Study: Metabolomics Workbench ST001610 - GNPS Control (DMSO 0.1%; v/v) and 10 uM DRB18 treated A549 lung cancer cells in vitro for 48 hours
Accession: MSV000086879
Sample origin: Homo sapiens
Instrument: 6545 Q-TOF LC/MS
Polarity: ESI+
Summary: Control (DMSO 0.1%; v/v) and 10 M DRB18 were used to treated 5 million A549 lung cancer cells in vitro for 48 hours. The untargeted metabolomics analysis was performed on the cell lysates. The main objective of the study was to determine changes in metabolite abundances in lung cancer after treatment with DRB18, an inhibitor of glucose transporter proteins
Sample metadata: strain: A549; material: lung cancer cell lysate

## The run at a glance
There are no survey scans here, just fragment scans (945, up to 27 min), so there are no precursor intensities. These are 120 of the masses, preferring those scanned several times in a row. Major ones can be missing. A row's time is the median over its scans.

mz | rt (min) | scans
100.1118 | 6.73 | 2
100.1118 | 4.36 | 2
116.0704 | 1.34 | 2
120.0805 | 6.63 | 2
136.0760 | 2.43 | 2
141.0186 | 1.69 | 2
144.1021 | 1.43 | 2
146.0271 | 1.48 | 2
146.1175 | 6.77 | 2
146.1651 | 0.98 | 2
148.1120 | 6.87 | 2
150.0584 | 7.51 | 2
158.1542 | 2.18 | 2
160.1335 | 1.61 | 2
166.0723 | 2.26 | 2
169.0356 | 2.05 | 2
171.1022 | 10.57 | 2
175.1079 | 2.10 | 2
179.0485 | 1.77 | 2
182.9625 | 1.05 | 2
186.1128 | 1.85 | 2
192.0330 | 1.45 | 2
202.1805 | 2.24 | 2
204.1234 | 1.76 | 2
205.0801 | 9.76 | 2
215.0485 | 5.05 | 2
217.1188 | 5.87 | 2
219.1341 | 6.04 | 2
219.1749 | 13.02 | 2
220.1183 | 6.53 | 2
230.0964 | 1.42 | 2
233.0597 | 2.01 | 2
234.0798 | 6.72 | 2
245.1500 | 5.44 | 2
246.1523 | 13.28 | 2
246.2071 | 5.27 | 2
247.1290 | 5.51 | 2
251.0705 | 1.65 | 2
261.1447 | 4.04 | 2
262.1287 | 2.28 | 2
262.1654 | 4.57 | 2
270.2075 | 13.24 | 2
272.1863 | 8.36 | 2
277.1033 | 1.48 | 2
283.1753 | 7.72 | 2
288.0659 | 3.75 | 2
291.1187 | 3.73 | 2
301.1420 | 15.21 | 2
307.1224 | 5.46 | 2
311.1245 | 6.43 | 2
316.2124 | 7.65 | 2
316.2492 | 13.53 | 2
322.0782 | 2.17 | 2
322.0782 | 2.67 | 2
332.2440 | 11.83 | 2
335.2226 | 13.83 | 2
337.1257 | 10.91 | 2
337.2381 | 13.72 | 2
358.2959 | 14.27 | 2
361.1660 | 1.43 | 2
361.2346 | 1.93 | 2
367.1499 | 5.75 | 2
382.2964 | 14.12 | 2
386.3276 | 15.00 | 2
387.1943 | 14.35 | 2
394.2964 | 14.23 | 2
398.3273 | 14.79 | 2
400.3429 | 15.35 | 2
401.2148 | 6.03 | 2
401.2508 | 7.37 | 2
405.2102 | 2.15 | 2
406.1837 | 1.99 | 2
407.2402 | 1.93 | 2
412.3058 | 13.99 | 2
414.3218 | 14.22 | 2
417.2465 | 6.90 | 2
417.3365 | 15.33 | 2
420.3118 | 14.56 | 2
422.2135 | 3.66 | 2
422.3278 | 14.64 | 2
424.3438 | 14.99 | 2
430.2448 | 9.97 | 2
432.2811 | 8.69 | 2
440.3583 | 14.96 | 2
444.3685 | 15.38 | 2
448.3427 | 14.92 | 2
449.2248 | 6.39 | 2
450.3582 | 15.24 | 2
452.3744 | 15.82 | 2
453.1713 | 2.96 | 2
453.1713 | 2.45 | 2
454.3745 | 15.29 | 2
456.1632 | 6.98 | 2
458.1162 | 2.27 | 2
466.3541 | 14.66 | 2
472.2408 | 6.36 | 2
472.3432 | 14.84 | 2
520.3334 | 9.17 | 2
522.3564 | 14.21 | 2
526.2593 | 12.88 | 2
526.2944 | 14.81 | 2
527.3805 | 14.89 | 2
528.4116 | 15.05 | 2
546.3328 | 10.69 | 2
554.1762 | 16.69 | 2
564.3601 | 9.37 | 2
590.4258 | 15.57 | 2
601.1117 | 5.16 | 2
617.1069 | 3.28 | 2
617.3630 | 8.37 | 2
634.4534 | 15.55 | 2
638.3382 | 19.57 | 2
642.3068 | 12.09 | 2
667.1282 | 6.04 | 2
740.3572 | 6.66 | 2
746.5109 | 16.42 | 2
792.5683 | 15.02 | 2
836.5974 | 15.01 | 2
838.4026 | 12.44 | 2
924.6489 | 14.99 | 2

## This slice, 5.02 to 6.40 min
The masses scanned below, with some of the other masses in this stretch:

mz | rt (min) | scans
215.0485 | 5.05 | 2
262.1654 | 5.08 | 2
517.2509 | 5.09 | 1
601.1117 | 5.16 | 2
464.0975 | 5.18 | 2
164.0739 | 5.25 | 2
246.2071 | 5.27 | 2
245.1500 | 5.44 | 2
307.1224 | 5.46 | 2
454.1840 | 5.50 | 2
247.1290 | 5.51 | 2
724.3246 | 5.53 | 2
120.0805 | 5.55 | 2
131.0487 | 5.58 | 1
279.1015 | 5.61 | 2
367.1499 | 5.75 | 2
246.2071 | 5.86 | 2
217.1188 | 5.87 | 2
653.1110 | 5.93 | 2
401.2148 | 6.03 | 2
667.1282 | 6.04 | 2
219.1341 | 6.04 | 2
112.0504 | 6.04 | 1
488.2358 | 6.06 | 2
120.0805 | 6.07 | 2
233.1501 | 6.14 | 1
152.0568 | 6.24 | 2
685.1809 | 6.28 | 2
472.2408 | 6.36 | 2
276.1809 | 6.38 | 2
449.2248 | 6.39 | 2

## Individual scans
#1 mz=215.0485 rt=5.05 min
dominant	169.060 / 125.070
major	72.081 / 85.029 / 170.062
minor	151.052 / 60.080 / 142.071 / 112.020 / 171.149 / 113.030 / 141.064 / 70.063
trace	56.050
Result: Tentative composition C8H11N2O3S+. The call may need more than this one scan. Confidence 0.66.
Peak formulas, by exact mass: 125.070 = C6H9N2O+ (C2H2O2S lost); 169.060 = C7H9N2O3+ (CH2S lost)

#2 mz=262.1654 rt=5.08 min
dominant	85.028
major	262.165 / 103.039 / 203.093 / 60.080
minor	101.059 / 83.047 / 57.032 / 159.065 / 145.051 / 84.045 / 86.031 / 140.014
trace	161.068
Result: Fragments are those of a acylcarnitine. Mass fits CAR 5:0;O, C12H23NO5, as [M+H]+.
Peak formulas, by exact mass: 60.080 = C3H10N+; 84.045 = C4H6NO+; 85.028 = C4H5O2+; 101.059 = C5H9O2+; 103.039 = C4H7O3+; 159.065 = C7H11O4+; 262.165 = precursor

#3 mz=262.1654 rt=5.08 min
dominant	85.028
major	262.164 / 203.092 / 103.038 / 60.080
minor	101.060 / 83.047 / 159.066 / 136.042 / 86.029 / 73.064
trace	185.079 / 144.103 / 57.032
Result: CAR 5:0;O, C12H23NO5, [M+H]+; acylcarnitine by its class-specific fragments. Only the carbons, unsaturation and extra oxygens of the chain are known.
Peak formulas, by exact mass: 60.080 = C3H10N+; 73.064 = C4H9O+; 85.028 = C4H5O2+; 101.060 = C5H9O2+; 103.038 = C4H7O3+; 262.164 = precursor

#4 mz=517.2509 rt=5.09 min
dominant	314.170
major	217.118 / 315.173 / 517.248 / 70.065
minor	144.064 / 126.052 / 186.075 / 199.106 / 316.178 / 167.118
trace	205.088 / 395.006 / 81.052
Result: C22H37N4O10+; most likely C22H36N4O10 as [M+H]+. No structure assigned. Confidence 0.96.
Peak formulas, by exact mass: 70.065 = C4H8N+; 167.118 = C9H15N2O+; 186.075 = C8H12NO4+; 199.106 = C9H15N2O3+; 217.118 = C9H17N2O4+; 314.170 = C14H24N3O5+; 517.248 = precursor
Structure candidates for C22H36N4O10 [M+H]+, most likely first: CC(=O)NC1C(OC(C)C(NC(=O)C2CCCN2C(=O)C2CCCN2)C(=O)O)OC(CO)C(O)C1O (in silico) 22%; none of these 78%

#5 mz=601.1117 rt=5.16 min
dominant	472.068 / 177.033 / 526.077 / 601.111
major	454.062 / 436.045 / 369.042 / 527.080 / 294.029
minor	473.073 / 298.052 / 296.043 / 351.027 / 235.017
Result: Neutral losses: C2H5NO2 to 526.077, C5H7NO3 to 472.068. Formula: undetermined. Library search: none.

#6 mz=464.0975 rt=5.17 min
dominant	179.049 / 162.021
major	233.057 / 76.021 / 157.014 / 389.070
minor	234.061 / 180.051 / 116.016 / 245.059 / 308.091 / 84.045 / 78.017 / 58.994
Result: Small ions: 84.045 C4H6NO+. Formula candidates: C16H22N3O11S+, score 0.10. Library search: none.

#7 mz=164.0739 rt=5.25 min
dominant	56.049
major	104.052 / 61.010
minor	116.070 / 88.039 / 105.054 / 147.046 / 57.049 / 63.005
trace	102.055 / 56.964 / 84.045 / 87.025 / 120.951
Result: C6H13NO2S, [M+H]+: Methionine methyl ester or an isomer (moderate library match). COC(=O)C(N)CCSC.
Peak formulas, by exact mass: 56.049 = C3H6N+; 61.010 = C2H5S+; 84.045 = C4H6NO+; 88.039 = C3H6NO2+ (C3H8S lost); 104.052 = C4H10NS+ (C2H4O2 lost); 116.070 = C5H10NO2+ (CH4S lost); 147.046 = C6H11O2S+ (NH3 lost)

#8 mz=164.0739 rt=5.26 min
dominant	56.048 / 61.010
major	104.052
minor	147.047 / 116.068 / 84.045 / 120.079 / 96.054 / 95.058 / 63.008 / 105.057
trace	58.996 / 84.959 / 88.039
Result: Ion formula C6H14NO2S+; adduct and structure open. Confidence 0.94. Class: Carboxylic acids and derivatives. A better scan would help confirm this.
Peak formulas, by exact mass: 61.010 = C2H5S+; 84.045 = C4H6NO+; 104.052 = C4H10NS+ (C2H4O2 lost); 147.047 = C6H11O2S+ (NH3 lost)

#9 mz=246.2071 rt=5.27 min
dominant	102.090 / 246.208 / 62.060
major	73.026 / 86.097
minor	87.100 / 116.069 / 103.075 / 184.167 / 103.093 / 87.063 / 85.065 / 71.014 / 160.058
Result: Small ions: 86.097 C5H12N+, 85.065 C5H9O+, 62.060 C2H8NO+. Formula: undetermined. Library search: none.

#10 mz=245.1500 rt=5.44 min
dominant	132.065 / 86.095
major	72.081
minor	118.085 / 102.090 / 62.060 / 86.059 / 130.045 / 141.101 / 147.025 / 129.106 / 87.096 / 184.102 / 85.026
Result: C11H21N2O4+; most likely C11H20N2O4 as [M+H]+. No structure assigned. Confidence 0.81. Class: Carboxylic acids and derivatives. A better scan would help confirm this.
Peak formulas, by exact mass: 62.060 = C2H8NO+; 72.081 = C4H10N+; 86.059 = C4H8NO+; 86.095 = C5H12N+; 132.065 = C5H10NO3+; 141.101 = C7H13N2O+
Structure candidates for C11H20N2O4 [M+H]+, most likely first: CC(C)CC(N)C(=O)N1CC(O)CC1C(=O)O 29%; isoleucyl-hydroxyproline, CCC(C)C(N)C(=O)N1CC(O)CC1C(=O)O 18%; 4-(2-amino-3-methylpentanoyl)morpholine-3-carboxylic acid, CCC(C)C(N)C(=O)N1CCOCC1C(=O)O 7%; none of these 46%

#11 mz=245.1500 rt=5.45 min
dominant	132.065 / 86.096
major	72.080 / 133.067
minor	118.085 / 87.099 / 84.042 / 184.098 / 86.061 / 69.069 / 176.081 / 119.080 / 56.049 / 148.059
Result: C11H21N2O4+; most likely C11H20N2O4 as [M+H]+. No structure assigned. Confidence 0.98. Class: Carboxylic acids and derivatives.
Peak formulas, by exact mass: 56.049 = C3H6N+; 72.080 = C4H10N+; 86.096 = C5H12N+; 118.085 = C5H12NO2+; 132.065 = C5H10NO3+; 148.059 = C5H10NO4+ (C6H11N lost)
Structure candidates for C11H20N2O4 [M+H]+, most likely first: CC(C)CC(N)C(=O)N1CC(O)CC1C(=O)O 31%; isoleucyl-hydroxyproline, CCC(C)C(N)C(=O)N1CC(O)CC1C(=O)O 19%; none of these 50%

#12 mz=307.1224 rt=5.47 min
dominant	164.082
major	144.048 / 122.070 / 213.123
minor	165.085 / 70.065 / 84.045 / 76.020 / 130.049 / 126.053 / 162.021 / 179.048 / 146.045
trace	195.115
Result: Tentative composition C14H19N4O2S+. Confidence 0.77.
Peak formulas, by exact mass: 70.065 = C4H8N+; 84.045 = C4H6NO+; 122.070 = C6H8N3+; 144.048 = C6H10NOS+; 164.082 = C8H10N3O+
Structure candidates for C14H19N4O2S [M]+, most likely first: CC(=O)Nc1nc(C)ncc1C[n+]1csc(CCO)c1C (in silico) 16%; CC(=O)OCCc1sc[n+](Cc2cnc(C)nc2N)c1C 8%; CC(=O)Nc1ccc(C[n+]2csc(CCO)c2C)c(N)n1 3%; none of these 73%

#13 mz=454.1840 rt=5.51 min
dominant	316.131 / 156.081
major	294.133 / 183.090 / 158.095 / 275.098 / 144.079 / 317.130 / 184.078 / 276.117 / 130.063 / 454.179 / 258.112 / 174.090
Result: C20H28N3O9+; most likely C20H27N3O9 as [M+H]+. No structure assigned. A better scan would help confirm this. Confidence 0.85.
Peak formulas, by exact mass: 156.081 = C11H10N+; 183.090 = C12H11N2+; 258.112 = C15H16NO3+; 275.098 = C11H17NO7+•; 276.117 = C10H18N3O6+; 294.133 = C15H20NO5+; 316.131 = C18H20O5+•; 454.179 = precursor

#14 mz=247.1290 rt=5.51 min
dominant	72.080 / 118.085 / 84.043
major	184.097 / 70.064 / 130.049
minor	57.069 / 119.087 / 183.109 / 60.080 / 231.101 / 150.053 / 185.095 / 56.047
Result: [M+H]+ of C10H18N2O5; best candidate, uncertain: gamma-glutamylvaline, CC(C)C(NC(=O)CCC(N)C(=O)O)C(=O)O. Confidence 0.68.
Peak formulas, by exact mass: 57.069 = C4H9+; 60.080 = C3H10N+; 70.064 = C4H8N+; 72.080 = C4H10N+; 84.043 = C4H6NO+; 118.085 = C5H12NO2+; 130.049 = C5H8NO3+; 184.097 = C9H14NO3+ (CH5NO2 lost)
Structure candidates for C10H18N2O5 [M+H]+, most likely first: gamma-glutamylvaline, CC(C)C(NC(=O)CCC(N)C(=O)O)C(=O)O 68%; 2-amino-5-[[(1S)-1-carboxybutyl]amino]-5-oxopentanoic acid, CCCC(NC(=O)CCC(N)C(=O)O)C(=O)O 4%; none of these 28%

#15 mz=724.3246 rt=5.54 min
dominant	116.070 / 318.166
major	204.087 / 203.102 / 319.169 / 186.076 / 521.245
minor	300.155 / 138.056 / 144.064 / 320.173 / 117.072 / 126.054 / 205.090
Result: Neutral losses: C8H13NO5 to 521.245. Small ions: 144.064 C6H10NO3+, 116.070 C5H10NO2+. Formula: undetermined. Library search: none.

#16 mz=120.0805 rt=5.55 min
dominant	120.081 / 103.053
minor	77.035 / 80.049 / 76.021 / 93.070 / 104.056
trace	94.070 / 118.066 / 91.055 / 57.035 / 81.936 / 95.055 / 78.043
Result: Ion formula C8H10N+; adduct and structure open. May be an in-source fragment. Confidence 0.91.
Peak formulas, by exact mass: 80.049 = C5H6N+ (C3H4 lost); 91.055 = C7H7+ (CH3N lost); 93.070 = C7H9+ (HCN lost); 103.053 = C8H7+ (NH3 lost); 120.081 = precursor

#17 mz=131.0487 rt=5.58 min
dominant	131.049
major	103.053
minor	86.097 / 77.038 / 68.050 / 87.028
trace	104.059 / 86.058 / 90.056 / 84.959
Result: Neutral losses: CO to 103.053. Small ions: 103.053 C8H7+, 77.038 C6H5+, 68.050 C4H6N+. Formula: undetermined. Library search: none.

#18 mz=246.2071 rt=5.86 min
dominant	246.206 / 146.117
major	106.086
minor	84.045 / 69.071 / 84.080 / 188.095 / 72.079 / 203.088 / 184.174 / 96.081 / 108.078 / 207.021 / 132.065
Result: C13H28NO3+; most likely C13H27NO3 as [M+H]+. No structure assigned. Confidence 0.80.
Peak formulas, by exact mass: 69.071 = C5H9+; 84.045 = C4H6NO+; 84.080 = C5H10N+; 96.081 = C6H10N+; 106.086 = C4H12NO2+; 132.065 = C5H10NO3+; 146.117 = C7H16NO2+; 246.206 = precursor

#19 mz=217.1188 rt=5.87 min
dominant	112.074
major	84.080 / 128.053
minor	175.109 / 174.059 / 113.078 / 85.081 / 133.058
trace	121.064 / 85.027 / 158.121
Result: Tentative composition C9H17N2O4+. The call may need more than this one scan.

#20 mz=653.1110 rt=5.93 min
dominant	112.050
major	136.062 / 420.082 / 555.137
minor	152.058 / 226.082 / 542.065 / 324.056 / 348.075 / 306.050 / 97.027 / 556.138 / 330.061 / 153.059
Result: C19H27N8O14P2+; most likely C19H26N8O14P2 as [M+H]+. No structure assigned. Confidence 0.96.
Peak formulas, by exact mass: 112.050 = C4H6N3O+; 136.062 = C5H6N5+; 555.137 = C19H24N8O10P+ (H3PO4 lost)
Structure candidates for C19H26N8O14P2 [M+H]+, most likely first: Nc1ccn(C2OC(COP(=O)(O)OC3C(CO)OC(n4cnc5c(N)ncnc54)C3OP(=O)(O)O)C(O)C2O)c(=O)n1 11%; Nc1ccn(C2OC(COP(=O)(O)OC3C(COP(=O)(O)O)OC(n4cnc5c(N)ncnc54)C3O)C(O)C2O)c(=O)n1 10%; Nc1ccn(C2OC(COP(=O)(O)OC3C(CO)OC(n4cnc5c(N)ncnc54)C3O)C(OP(=O)(O)O)C2O)c(=O)n1 7%; Nc1ccn(C2OC(COP(=O)(O)OC3C(O)C(COP(=O)(O)O)OC3n3cnc4c(N)ncnc43)C(O)C2O)c(=O)n1 3%; none of these 69%

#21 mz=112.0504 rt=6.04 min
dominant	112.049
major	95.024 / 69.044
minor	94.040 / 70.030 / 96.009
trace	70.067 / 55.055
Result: Ion formula C4H6N3O+; adduct and structure open. Confidence 1.00. Class: Diazines.
Peak formulas, by exact mass: 69.044 = C3H5N2+ (HNCO lost); 94.040 = C4H4N3+ (H2O lost); 95.024 = C4H3N2O+ (NH3 lost); 112.049 = precursor

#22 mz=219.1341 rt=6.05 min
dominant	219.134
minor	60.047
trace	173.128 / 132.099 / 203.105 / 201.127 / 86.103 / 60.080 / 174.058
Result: Ion formula C9H19N2O4+; adduct and structure open.

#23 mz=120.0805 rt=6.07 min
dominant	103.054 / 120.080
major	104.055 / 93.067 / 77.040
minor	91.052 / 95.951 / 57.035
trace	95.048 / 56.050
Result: Ion formula C8H10N+; adduct and structure open. A better scan would help confirm this. Confidence 0.98.
Peak formulas, by exact mass: 103.054 = C8H7+ (NH3 lost); 120.080 = precursor

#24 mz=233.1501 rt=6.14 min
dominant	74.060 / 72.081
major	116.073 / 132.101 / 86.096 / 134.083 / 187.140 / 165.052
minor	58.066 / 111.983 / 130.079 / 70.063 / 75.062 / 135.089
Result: C10H21N2O4+; most likely C10H20N2O4 as [M+H]+. No structure assigned. Confidence 0.97. Class: Carboxylic acids and derivatives.
Peak formulas, by exact mass: 58.066 = C3H8N+; 72.081 = C4H10N+; 74.060 = C3H8NO+; 86.096 = C5H12N+; 132.101 = C6H14NO2+

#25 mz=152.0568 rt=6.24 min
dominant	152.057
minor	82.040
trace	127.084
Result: Ion formula C5H6N5O+; adduct and structure open. A better scan would help confirm this. Confidence 0.95.
Peak formulas, by exact mass: 82.040 = C3H4N3+ (C2H2N2O lost); 152.057 = precursor

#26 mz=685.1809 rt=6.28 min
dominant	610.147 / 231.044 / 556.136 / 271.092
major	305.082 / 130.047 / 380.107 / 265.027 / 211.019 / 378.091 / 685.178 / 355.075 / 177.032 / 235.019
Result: Neutral losses: C2H5NO2 to 610.147, C5H7NO3 to 556.136. Formula: undetermined. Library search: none.

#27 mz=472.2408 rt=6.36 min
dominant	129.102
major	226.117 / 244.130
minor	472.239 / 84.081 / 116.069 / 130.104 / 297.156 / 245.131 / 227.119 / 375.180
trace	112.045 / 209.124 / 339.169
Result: Tentatively CC(=O)NC(C)C(=O)NC(CC(=O)O)C(=O)NC(CCCCN)C(=O)N1CCCC1C(=O)O or a related isomer (C20H33N5O8, [M+H]+). Confidence 0.52. Class: Carboxylic acids and derivatives.
Peak formulas, by exact mass: 84.081 = C5H10N+; 116.069 = C5H10NO2+; 129.102 = C6H13N2O+; 226.117 = C10H16N3O3+; 472.239 = precursor

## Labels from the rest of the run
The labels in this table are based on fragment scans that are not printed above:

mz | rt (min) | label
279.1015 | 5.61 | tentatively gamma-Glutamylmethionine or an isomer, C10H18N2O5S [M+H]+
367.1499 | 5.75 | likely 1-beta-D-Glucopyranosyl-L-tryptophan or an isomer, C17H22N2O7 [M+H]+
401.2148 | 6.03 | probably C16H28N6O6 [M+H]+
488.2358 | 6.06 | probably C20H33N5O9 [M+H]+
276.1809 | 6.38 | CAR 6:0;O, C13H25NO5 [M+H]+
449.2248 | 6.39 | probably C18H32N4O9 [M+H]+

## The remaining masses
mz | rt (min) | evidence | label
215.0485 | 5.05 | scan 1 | tentatively C8H11N2O3S+
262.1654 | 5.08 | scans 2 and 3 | CAR 5:0;O, C12H23NO5 [M+H]+
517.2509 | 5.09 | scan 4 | probably C22H36N4O10 [M+H]+
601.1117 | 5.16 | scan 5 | unknown
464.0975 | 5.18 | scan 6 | unknown
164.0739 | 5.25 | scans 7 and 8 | tentatively Methionine methyl ester or an isomer, C6H13NO2S [M+H]+
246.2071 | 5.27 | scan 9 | unknown
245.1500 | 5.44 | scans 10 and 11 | probably C11H20N2O4 [M+H]+
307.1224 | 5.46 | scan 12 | tentatively C14H19N4O2S+
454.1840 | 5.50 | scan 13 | probably C20H27N3O9 [M+H]+
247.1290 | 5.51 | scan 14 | tentatively gamma-glutamylvaline, C10H18N2O5 [M+H]+
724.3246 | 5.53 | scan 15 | unknown
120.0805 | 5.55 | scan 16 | probably C8H10N+
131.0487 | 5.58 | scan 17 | unknown
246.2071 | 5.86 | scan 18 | probably C13H27NO3 [M+H]+
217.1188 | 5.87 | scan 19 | tentatively C9H17N2O4+
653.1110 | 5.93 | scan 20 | probably C19H26N8O14P2 [M+H]+
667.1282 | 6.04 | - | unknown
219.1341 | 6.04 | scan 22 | probably C9H19N2O4+
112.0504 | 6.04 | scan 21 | C4H6N3O+
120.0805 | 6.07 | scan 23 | probably C8H10N+
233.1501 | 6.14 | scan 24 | probably C10H20N2O4 [M+H]+
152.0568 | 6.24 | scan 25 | probably C5H6N5O+
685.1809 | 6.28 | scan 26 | unknown
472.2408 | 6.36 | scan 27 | tentatively CC(=O)NC(C)C(=O)NC(CC(=O)O)C(=O)NC(CCCCN)C(=O)N1CCCC1C(=O)O or an isomer, C20H33N5O8 [M+H]+